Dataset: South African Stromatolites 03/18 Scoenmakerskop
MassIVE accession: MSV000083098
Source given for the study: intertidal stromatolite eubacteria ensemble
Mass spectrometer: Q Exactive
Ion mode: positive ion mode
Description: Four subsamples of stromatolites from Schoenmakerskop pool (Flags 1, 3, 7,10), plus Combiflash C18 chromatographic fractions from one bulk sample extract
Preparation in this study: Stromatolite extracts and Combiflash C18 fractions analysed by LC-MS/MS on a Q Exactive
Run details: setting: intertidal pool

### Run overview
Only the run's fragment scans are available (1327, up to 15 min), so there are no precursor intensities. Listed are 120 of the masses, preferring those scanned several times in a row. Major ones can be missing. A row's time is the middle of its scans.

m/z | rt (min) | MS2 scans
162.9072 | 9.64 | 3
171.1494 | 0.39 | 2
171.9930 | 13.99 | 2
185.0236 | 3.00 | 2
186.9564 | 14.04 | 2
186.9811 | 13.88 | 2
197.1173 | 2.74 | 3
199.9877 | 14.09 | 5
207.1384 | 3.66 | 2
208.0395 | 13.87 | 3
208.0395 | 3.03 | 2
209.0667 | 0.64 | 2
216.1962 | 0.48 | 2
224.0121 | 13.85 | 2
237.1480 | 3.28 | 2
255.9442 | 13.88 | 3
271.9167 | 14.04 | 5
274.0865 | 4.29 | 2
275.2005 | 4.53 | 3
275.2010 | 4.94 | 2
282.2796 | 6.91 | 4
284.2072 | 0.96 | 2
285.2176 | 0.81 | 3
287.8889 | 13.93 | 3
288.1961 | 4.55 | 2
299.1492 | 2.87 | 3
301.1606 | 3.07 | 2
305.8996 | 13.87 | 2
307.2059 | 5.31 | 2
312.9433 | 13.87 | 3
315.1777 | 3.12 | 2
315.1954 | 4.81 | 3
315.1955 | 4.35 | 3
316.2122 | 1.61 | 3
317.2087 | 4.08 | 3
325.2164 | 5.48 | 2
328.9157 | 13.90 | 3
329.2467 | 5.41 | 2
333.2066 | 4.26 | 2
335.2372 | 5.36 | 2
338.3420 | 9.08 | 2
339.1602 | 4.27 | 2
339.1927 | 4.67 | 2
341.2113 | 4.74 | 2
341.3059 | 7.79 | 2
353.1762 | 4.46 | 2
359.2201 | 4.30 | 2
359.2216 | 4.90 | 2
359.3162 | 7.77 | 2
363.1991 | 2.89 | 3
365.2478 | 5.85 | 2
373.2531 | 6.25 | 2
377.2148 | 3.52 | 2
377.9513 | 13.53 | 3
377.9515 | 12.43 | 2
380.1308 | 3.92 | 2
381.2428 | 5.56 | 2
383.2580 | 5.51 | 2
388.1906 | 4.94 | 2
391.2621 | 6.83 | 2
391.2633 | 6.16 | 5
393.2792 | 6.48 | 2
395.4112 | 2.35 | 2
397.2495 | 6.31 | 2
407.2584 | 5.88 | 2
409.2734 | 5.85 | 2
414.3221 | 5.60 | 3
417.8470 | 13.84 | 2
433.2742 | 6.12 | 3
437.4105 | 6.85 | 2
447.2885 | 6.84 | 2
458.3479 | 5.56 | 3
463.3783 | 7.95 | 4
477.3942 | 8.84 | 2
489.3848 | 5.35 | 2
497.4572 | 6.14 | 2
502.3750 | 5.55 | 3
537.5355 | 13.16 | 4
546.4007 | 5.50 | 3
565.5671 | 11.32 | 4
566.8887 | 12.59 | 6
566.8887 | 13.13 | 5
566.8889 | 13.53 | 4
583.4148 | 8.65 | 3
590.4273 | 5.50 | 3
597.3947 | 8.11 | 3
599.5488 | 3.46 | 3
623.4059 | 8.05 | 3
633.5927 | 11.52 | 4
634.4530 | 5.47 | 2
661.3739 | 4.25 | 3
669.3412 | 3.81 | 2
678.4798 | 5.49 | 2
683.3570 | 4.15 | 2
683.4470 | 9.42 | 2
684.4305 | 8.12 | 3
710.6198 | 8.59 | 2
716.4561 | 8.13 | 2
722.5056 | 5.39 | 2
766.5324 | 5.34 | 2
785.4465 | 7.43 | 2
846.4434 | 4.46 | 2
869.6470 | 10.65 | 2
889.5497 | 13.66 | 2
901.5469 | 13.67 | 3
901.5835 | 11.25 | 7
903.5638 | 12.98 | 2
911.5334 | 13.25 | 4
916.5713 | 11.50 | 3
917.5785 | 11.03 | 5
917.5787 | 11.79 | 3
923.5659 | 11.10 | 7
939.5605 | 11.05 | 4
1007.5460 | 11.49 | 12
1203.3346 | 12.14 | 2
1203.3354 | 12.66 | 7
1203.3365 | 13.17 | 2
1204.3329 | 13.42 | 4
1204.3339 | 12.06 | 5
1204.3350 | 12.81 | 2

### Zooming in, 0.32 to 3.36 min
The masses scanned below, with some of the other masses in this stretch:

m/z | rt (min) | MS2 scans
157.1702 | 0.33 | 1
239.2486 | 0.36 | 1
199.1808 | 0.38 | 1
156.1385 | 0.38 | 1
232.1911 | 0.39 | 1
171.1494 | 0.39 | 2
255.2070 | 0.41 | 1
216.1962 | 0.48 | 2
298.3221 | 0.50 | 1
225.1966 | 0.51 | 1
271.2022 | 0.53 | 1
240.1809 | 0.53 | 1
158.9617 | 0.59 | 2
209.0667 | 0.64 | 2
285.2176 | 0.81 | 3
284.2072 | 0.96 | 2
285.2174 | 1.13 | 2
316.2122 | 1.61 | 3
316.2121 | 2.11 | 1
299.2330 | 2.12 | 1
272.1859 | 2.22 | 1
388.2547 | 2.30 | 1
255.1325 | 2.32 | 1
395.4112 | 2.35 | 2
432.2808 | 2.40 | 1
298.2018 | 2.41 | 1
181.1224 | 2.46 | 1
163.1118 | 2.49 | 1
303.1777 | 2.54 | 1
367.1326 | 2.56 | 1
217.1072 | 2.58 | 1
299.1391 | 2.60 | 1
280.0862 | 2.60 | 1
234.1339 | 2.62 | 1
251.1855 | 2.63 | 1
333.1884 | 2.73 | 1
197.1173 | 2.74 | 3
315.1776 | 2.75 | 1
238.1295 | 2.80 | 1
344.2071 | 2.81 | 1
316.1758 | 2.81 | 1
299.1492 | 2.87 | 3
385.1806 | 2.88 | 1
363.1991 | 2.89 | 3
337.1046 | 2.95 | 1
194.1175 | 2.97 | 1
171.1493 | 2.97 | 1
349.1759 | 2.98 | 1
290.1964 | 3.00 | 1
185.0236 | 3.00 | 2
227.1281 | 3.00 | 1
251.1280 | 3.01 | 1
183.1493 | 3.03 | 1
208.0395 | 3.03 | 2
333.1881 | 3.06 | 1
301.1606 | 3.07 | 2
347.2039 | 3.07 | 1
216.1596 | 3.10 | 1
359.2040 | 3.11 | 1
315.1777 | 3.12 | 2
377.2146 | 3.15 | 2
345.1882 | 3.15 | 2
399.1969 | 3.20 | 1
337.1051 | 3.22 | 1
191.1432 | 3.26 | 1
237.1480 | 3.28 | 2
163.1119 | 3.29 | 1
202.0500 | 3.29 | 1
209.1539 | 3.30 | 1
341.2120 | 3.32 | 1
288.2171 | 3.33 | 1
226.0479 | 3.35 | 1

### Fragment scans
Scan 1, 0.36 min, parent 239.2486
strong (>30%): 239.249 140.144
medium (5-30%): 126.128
Likely formula C15H30N2 ([M+H]+, ion C15H31N2+). Estimated probability 0.98.
Fragment ions:
239.249 C15H31N2+ precursor
140.144 C9H18N+ (C6H13N lost)
126.128 C8H16N+

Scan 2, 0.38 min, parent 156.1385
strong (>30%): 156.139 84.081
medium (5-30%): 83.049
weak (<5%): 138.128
The ion is C9H18NO+. Estimated probability 1.00.
Fragment ions:
156.139 C9H18NO+ precursor
138.128 C9H16N+ (H2O lost)
84.081 C5H10N+ (C4H8O lost)
83.049 C5H7O+ (C4H11N lost)

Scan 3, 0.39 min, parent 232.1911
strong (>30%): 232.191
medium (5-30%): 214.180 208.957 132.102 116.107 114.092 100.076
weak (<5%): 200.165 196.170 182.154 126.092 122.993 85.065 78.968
The ion is C12H26NO3+. Estimated probability 0.98.
Fragment ions:
232.191 C12H26NO3+ precursor
214.180 C12H24NO2+ (H2O lost)
200.165 C11H22NO2+ (CH4O lost)
196.170 C12H22NO+ (2 H2O lost)
182.154 C11H20NO+
132.102 C6H14NO2+
126.092 C7H12NO+
116.107 C6H14NO+
114.092 C6H12NO+
100.076 C5H10NO+
85.065 C5H9O+

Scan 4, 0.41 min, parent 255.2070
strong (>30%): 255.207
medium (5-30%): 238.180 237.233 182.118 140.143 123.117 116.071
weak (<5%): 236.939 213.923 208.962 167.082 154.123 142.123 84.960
The ion is C14H27N2O2+. Estimated probability 1.00.
Fragment ions:
255.207 C14H27N2O2+ precursor
238.180 C14H24NO2+ (NH3 lost)
182.118 C10H16NO2+ (C4H11N lost)
154.123 C9H16NO+
142.123 C8H16NO+
140.143 C9H18N+
123.117 C9H15+
116.071 C5H10NO2+

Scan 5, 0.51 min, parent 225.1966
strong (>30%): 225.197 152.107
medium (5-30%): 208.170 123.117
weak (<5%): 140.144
Likely formula C13H24N2O ([M+H]+, ion C13H25N2O+). Estimated probability 0.96.
Fragment ions:
225.197 C13H25N2O+ precursor
208.170 C13H22NO+ (NH3 lost)
152.107 C9H14NO+ (C4H11N lost)
140.144 C9H18N+ (C4H7NO lost)
123.117 C9H15+
Ranked candidates for C13H24N2O [M+H]+:
C=C(C)C(=O)NC1CC(C)(C)NC(C)(C)C1: 0.47
1-(2,2,6,6-tetramethylpiperidin-4-yl)pyrrolidin-2-one, CC1(C)CC(N2CCCC2=O)CC(C)(C)N1: 0.20
N-(2,2,6,6-tetramethylpiperidin-4-yl)but-2-enamide, CC=CC(=O)NC1CC(C)(C)NC(C)(C)C1: 0.06
CC1(C)CC(NC(=O)C2CC2)CC(C)(C)N1: 0.04
something else: 0.23

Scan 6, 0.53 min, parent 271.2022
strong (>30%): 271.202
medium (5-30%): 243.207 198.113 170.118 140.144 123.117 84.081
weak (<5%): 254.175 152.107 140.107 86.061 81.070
Likely formula C14H26N2O3 ([M+H]+, ion C14H27N2O3+). Estimated probability 0.95.
Fragment ions:
271.202 C14H27N2O3+ precursor
254.175 C14H24NO3+ (NH3 lost)
243.207 C13H27N2O2+ (CO lost)
198.113 C10H16NO3+ (C4H11N lost)
170.118 C9H16NO2+
152.107 C9H14NO+
140.144 C9H18N+
140.107 C8H14NO+
123.117 C9H15+
86.061 C4H8NO+
84.081 C5H10N+
81.070 C6H9+
Ranked candidates for C14H26N2O3 [M+H]+:
CC1(C)CC(N(C=O)CCCC(=O)O)CC(C)(C)N1 (in silico): 0.16
CC1(C)CC(NC(=O)CCCC(=O)O)CC(C)(C)N1: 0.05
something else: 0.79

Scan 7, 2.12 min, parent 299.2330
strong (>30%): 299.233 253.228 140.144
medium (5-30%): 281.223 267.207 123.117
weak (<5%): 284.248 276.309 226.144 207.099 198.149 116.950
The ion is C16H31N2O3+. Estimated probability 0.98. Likely class: Carboxylic acids and derivatives.
Fragment ions:
299.233 C16H31N2O3+ precursor
281.223 C16H29N2O2+ (H2O lost)
267.207 C15H27N2O2+ (CH4O lost)
253.228 C15H29N2O+ (CH2O2 lost)
226.144 C12H20NO3+ (C4H11N lost)
198.149 C11H20NO2+
140.144 C9H18N+
123.117 C9H15+

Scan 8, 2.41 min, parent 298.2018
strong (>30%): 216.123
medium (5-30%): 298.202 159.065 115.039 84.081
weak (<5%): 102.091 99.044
The ion is C16H28NO4+. Estimated probability 1.00.
Fragment ions:
298.202 C16H28NO4+ precursor
216.123 C10H18NO4+ (C6H10 lost)
159.065 C7H11O4+
115.039 C5H7O3+
102.091 C5H12NO+
99.044 C5H7O2+
84.081 C5H10N+

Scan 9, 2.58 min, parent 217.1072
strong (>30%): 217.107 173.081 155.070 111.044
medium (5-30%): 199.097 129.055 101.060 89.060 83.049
The ion is C10H17O5+. Estimated probability 0.99.
Fragment ions:
217.107 C10H17O5+ precursor
199.097 C10H15O4+ (H2O lost)
173.081 C8H13O4+ (C2H4O lost)
155.070 C8H11O3+ (C2H6O2 lost)
129.055 C6H9O3+ (C4H8O2 lost)
111.044 C6H7O2+
101.060 C5H9O2+
89.060 C4H9O2+
83.049 C5H7O+

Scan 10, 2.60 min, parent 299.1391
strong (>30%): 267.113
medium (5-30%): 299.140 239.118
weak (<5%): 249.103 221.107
Ion C17H19N2O3+; neutral C17H18N2O3, RDBE 10; structure open.
Fragment ions:
299.140 C17H19N2O3+ precursor
267.113 C16H15N2O2+ (CH4O lost)
249.103 C16H13N2O+
239.118 C15H15N2O+ (C2H4O2 lost)
221.107 C15H13N2+ (C2H6O3 lost)

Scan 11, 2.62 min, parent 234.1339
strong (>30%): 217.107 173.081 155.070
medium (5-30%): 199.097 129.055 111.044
The ion is C10H20NO5+. Estimated probability 1.00.
Fragment ions:
217.107 C10H17O5+ (NH3 lost)
199.097 C10H15O4+ (H2O + NH3 lost)
173.081 C8H13O4+ (C2H7NO lost)
155.070 C8H11O3+
129.055 C6H9O3+
111.044 C6H7O2+

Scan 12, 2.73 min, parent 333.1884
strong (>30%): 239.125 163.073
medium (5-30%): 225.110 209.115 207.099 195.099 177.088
Likely formula C12H24N6O5 ([M+H]+, ion C12H25N6O5+). Estimated probability 0.96.
Fragment ions:
239.125 C9H15N6O2+
177.088 C7H9N6+
163.073 C6H7N6+
Ranked candidates for C12H24N6O5 [M+H]+:
COCN(COC)c1nc(NCO)nc(N(COC)COC)n1: 0.47
COCNc1nc(N(CO)COC)nc(N(COC)COC)n1: 0.30
something else: 0.23

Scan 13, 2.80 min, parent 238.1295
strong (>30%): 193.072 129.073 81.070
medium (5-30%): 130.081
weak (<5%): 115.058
Mass differences fit C2H7N to 193.072. Tentative formulas, best first: C10H24NOS2+, score 0.22.

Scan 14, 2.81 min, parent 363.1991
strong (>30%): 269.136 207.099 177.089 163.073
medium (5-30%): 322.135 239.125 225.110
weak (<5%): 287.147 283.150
Likely formula C13H26N6O6 ([M+H]+, ion C13H27N6O6+). Estimated probability 0.94. Likely class: Organonitrogen compounds.
Fragment ions:
287.147 C10H19N6O4+ (C3H8O2 lost)
269.136 C10H17N6O3+
177.089 C7H9N6+
163.073 C6H7N6+
Ranked candidates for C13H26N6O6 [M+H]+:
COCN(CO)c1nc(N(CO)COC)nc(N(COC)COC)n1: 0.46
COCN(COC)c1nc(N(CO)CO)nc(N(COC)COC)n1: 0.23
something else: 0.31

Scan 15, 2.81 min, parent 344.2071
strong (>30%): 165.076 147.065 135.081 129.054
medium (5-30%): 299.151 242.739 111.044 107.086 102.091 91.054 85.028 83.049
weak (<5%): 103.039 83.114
Tentative composition C17H30NO6+. Estimated probability 0.64.
Fragment ions:
165.076 C6H13O5+
147.065 C6H11O4+
135.081 C9H11O+
129.054 C6H9O3+
111.044 C6H7O2+
107.086 C8H11+
103.039 C4H7O3+
91.054 C7H7+
85.028 C4H5O2+
83.049 C5H7O+

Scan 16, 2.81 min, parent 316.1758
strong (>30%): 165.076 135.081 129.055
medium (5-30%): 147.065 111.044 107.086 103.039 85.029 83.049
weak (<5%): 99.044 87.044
The ion is C15H26NO6+. Estimated probability 0.99.
Fragment ions:
165.076 C6H13O5+
147.065 C6H11O4+
135.081 C9H11O+
129.055 C6H9O3+
111.044 C6H7O2+
107.086 C8H11+
103.039 C4H7O3+
99.044 C5H7O2+
87.044 C4H7O2+
85.029 C4H5O2+
83.049 C5H7O+

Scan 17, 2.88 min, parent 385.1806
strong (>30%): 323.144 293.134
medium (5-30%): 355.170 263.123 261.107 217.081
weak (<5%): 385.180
Elutes with scan 14, and together they fit one molecule, C13H26N6O6, as [M+H]+ there and [M+Na]+ here. [M+Na]+ of C13H26N6O6; best candidate, uncertain: COCN(CO)c1nc(N(CO)COC)nc(N(COC)COC)n1. Estimated probability 0.52.
Fragment ions:
385.180 C13H26N6NaO6+ precursor
355.170 C12H24N6NaO5+ (CH2O lost)
323.144 C11H20N6NaO4+ (C2H6O2 lost)
293.134 C10H18N6NaO3+ (C3H8O3 lost)
217.081 C8H13N2O5+
Ranked candidates for C13H26N6O6 [M+Na]+:
COCN(CO)c1nc(N(CO)COC)nc(N(COC)COC)n1: 0.52
COCN(COC)c1nc(N(CO)CO)nc(N(COC)COC)n1: 0.10
something else: 0.38

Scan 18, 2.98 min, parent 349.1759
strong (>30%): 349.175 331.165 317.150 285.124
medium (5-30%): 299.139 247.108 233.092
Likely formula C18H24N2O5 ([M+H]+, ion C18H25N2O5+). Estimated probability 0.94.
Fragment ions:
349.175 C18H25N2O5+ precursor
331.165 C18H23N2O4+ (H2O lost)
317.150 C17H21N2O4+ (CH4O lost)
299.139 C17H19N2O3+
285.124 C16H17N2O3+
247.108 C13H15N2O3+
233.092 C12H13N2O3+

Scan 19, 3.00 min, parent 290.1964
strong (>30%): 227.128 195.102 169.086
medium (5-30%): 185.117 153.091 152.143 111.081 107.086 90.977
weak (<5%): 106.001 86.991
Likely formula C14H24O5 ([M+NH4]+, ion C14H28NO5+). Estimated probability 0.99.
Fragment ions:
227.128 C12H19O4+
195.102 C11H15O3+
185.117 C10H17O3+
153.091 C9H13O2+
152.143 C10H18N+
111.081 C7H11O+
107.086 C8H11+

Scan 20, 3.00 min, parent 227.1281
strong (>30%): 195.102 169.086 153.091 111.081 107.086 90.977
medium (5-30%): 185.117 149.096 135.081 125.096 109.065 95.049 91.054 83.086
The ion is C12H19O4+. Estimated probability 1.00. Likely class: Keto acids and derivatives.
Fragment ions:
195.102 C11H15O3+ (CH4O lost)
185.117 C10H17O3+ (C2H2O lost)
169.086 C9H13O3+ (C3H6O lost)
153.091 C9H13O2+ (C3H6O2 lost)
149.096 C10H13O+ (C2H6O3 lost)
135.081 C9H11O+ (C3H8O3 lost)
125.096 C8H13O+
111.081 C7H11O+
109.065 C7H9O+
107.086 C8H11+
95.049 C6H7O+
91.054 C7H7+
83.086 C6H11+

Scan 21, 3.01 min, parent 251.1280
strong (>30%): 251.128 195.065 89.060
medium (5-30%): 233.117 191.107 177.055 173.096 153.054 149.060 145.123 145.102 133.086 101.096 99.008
Likely formula C14H18O4 ([M+H]+, ion C14H19O4+). Estimated probability 0.80.
Fragment ions:
251.128 C14H19O4+ precursor
233.117 C14H17O3+ (H2O lost)
195.065 C10H11O4+ (C4H8 lost)
191.107 C12H15O2+ (C2H4O2 lost)
177.055 C10H9O3+ (C4H10O lost)
173.096 C12H13O+ (C2H6O3 lost)
153.054 C8H9O3+ (C6H10O lost)
149.060 C9H9O2+
145.102 C11H13+
101.096 C6H13O+
99.008 C4H3O3+

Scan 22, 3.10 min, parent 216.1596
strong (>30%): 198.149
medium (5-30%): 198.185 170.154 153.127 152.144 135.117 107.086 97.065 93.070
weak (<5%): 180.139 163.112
Likely formula C11H21NO3 ([M+H]+, ion C11H22NO3+). Estimated probability 0.99.
Fragment ions:
198.149 C11H20NO2+ (H2O lost)
180.139 C11H18NO+ (2 H2O lost)
170.154 C10H20NO+ (CH2O2 lost)
163.112 C11H15O+ (2 H2O + NH3 lost)
153.127 C10H17O+ (CH5NO2 lost)
152.144 C10H18N+ (CH2O2 + H2O lost)
135.117 C10H15+
107.086 C8H11+
97.065 C6H9O+
93.070 C7H9+
Ranked candidates for C11H21NO3 [M+H]+:
11-amino-11-oxoundecanoic acid, NC(=O)CCCCCCCCCC(=O)O (in silico): 0.19
11-amino-2-oxoundecanoic acid, NCCCCCCCCCC(=O)C(=O)O: 0.03
something else: 0.78

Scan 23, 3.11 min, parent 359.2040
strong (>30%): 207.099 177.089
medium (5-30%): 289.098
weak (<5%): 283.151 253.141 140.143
The ion is C14H27N6O5+. Estimated probability 0.97. Likely class: Organonitrogen compounds.
Fragment ions:
283.151 C11H19N6O3+ (C3H8O2 lost)
253.141 C10H17N6O2+
177.089 C7H9N6+
140.143 C9H18N+

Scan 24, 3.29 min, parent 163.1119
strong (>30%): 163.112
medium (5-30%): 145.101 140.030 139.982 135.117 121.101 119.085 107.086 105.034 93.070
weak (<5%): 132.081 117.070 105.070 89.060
The ion is C11H15O+. Estimated probability 1.00.
Fragment ions:
163.112 C11H15O+ precursor
145.101 C11H13+ (H2O lost)
135.117 C10H15+ (CO lost)
121.101 C9H13+ (C2H2O lost)
119.085 C9H11+ (C2H4O lost)
117.070 C9H9+ (C2H6O lost)
107.086 C8H11+ (C3H4O lost)
105.070 C8H9+ (C3H6O lost)
105.034 C7H5O+ (C4H10 lost)
93.070 C7H9+ (C4H6O lost)

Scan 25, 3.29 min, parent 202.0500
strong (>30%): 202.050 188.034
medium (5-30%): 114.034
Likely formula C11H7NO3 ([M+H]+, ion C11H8NO3+). Estimated probability 0.80.
Fragment ions:
202.050 C11H8NO3+ precursor
188.034 C10H6NO3+ (CH2 lost)

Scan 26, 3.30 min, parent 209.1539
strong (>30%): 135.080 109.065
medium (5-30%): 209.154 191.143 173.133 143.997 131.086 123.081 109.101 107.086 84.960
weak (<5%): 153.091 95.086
The ion is C13H21O2+. Estimated probability 1.00.
Fragment ions:
209.154 C13H21O2+ precursor
191.143 C13H19O+ (H2O lost)
173.133 C13H17+ (2 H2O lost)
153.091 C9H13O2+ (C4H8 lost)
135.080 C9H11O+ (C4H10O lost)
131.086 C10H11+
123.081 C8H11O+ (C5H10O lost)
109.101 C8H13+
109.065 C7H9O+
107.086 C8H11+
95.086 C7H11+

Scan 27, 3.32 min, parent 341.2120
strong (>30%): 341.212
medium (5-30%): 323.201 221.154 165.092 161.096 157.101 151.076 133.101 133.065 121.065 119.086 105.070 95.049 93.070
The ion is C22H29O3+. Estimated probability 1.00.
Fragment ions:
341.212 C22H29O3+ precursor
323.201 C22H27O2+ (H2O lost)
221.154 C14H21O2+
165.092 C10H13O2+
161.096 C11H13O+
157.101 C12H13+
151.076 C9H11O2+
133.101 C10H13+
133.065 C9H9O+
121.065 C8H9O+
119.086 C9H11+
105.070 C8H9+
95.049 C6H7O+
93.070 C7H9+

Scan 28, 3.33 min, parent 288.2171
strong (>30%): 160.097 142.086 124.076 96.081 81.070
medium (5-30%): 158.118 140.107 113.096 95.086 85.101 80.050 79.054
The ion is C15H30NO4+. Estimated probability 0.99.
Fragment ions:
160.097 C7H14NO3+
158.118 C8H16NO2+
142.086 C7H12NO2+
140.107 C8H14NO+
124.076 C7H10NO+
113.096 C7H13O+
96.081 C6H10N+
95.086 C7H11+
85.101 C6H13+
81.070 C6H9+
80.050 C5H6N+
79.054 C6H7+

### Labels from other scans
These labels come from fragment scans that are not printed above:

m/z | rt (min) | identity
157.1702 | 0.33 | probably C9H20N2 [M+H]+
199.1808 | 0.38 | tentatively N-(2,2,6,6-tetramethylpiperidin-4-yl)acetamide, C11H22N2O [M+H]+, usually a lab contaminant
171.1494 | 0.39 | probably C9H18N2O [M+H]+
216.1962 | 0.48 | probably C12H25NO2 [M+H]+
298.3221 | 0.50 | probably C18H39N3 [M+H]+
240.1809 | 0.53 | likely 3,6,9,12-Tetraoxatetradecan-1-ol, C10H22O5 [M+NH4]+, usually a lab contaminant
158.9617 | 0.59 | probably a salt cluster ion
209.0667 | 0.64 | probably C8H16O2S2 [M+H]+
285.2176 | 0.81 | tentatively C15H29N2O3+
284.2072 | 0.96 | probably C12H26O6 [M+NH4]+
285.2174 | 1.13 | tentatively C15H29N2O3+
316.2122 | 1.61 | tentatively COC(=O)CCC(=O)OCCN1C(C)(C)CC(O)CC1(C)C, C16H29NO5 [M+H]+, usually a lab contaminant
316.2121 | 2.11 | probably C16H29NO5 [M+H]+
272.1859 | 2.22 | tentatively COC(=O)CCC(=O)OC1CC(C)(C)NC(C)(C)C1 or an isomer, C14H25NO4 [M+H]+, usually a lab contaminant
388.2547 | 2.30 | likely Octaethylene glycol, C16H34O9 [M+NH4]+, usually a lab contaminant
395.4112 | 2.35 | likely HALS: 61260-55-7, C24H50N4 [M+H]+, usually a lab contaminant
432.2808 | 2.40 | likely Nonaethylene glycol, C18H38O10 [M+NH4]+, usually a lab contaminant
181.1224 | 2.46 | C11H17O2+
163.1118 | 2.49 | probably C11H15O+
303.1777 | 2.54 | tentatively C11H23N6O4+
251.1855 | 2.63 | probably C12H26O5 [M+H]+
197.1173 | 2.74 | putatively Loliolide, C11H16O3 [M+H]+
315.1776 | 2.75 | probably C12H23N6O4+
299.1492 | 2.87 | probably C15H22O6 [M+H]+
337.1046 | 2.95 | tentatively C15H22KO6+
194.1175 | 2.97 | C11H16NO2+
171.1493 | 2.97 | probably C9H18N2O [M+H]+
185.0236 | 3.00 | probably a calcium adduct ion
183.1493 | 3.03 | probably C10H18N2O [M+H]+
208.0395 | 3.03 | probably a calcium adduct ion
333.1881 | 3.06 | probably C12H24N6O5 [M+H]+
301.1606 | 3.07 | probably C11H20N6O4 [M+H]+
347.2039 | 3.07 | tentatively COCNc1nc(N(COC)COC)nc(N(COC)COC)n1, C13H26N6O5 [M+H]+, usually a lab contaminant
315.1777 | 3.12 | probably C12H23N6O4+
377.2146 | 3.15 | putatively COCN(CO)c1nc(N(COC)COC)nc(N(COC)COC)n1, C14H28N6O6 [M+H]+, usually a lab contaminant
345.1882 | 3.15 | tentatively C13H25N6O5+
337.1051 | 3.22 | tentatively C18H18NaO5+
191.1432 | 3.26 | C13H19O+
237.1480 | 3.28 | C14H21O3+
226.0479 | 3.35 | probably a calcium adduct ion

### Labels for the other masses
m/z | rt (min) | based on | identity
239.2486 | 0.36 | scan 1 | probably C15H30N2 [M+H]+
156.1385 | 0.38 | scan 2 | C9H18NO+
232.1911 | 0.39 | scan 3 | C12H26NO3+
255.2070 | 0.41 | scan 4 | C14H27N2O2+
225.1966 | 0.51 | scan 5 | probably C13H24N2O [M+H]+
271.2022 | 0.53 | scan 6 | probably C14H26N2O3 [M+H]+
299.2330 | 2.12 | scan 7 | C16H31N2O3+
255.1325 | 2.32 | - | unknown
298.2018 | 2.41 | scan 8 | C16H28NO4+
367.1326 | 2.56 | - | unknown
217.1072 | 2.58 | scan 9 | C10H17O5+
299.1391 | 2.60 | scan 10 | C17H19N2O3+
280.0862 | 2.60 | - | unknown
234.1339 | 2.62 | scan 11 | C10H20NO5+
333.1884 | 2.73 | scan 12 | probably C12H24N6O5 [M+H]+
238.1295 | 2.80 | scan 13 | unknown
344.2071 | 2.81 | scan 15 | tentatively C17H30NO6+
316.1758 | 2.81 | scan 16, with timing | probably [M+NH4]+ of the molecule that gives 299.1492 (C15H22O6)
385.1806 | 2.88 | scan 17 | tentatively COCN(CO)c1nc(N(CO)COC)nc(N(COC)COC)n1, C13H26N6O6 [M+Na]+, usually a lab contaminant
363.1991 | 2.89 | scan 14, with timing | probably [M+H]+ of the molecule that gives 385.1806 (tentatively COCN(CO)c1nc(N(CO)COC)nc(N(COC)COC)n1), usually a lab contaminant
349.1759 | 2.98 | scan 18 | probably C18H24N2O5 [M+H]+
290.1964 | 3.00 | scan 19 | probably C14H24O5 [M+NH4]+
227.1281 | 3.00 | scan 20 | C12H19O4+
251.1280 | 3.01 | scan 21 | probably C14H18O4 [M+H]+
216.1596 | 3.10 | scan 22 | probably C11H21NO3 [M+H]+
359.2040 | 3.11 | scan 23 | C14H27N6O5+
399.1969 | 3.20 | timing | probably [M+Na]+ of the molecule that gives 377.2146 (putatively COCN(CO)c1nc(N(COC)COC)nc(N(COC)COC)n1), usually a lab contaminant
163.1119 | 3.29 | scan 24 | C11H15O+
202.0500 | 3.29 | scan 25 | probably C11H7NO3 [M+H]+
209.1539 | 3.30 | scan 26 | C13H21O2+
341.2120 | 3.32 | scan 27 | C22H29O3+
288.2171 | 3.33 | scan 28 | C15H30NO4+

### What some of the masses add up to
- At 2.87 min, 2 masses probably come from one molecule, C15H22O6: 299.1492 [M+H]+ and 316.1758 [M+NH4]+.
- At 2.88 min, 2 masses probably come from one molecule, tentatively COCN(CO)c1nc(N(CO)COC)nc(N(COC)COC)n1 (C13H26N6O6), usually a lab contaminant: 385.1806 [M+Na]+ and 363.1991 [M+H]+.
- At 3.15 min, 2 masses probably come from one molecule, putatively COCN(CO)c1nc(N(COC)COC)nc(N(COC)COC)n1 (C14H28N6O6), usually a lab contaminant: 377.2146 [M+H]+ and 399.1969 [M+Na]+.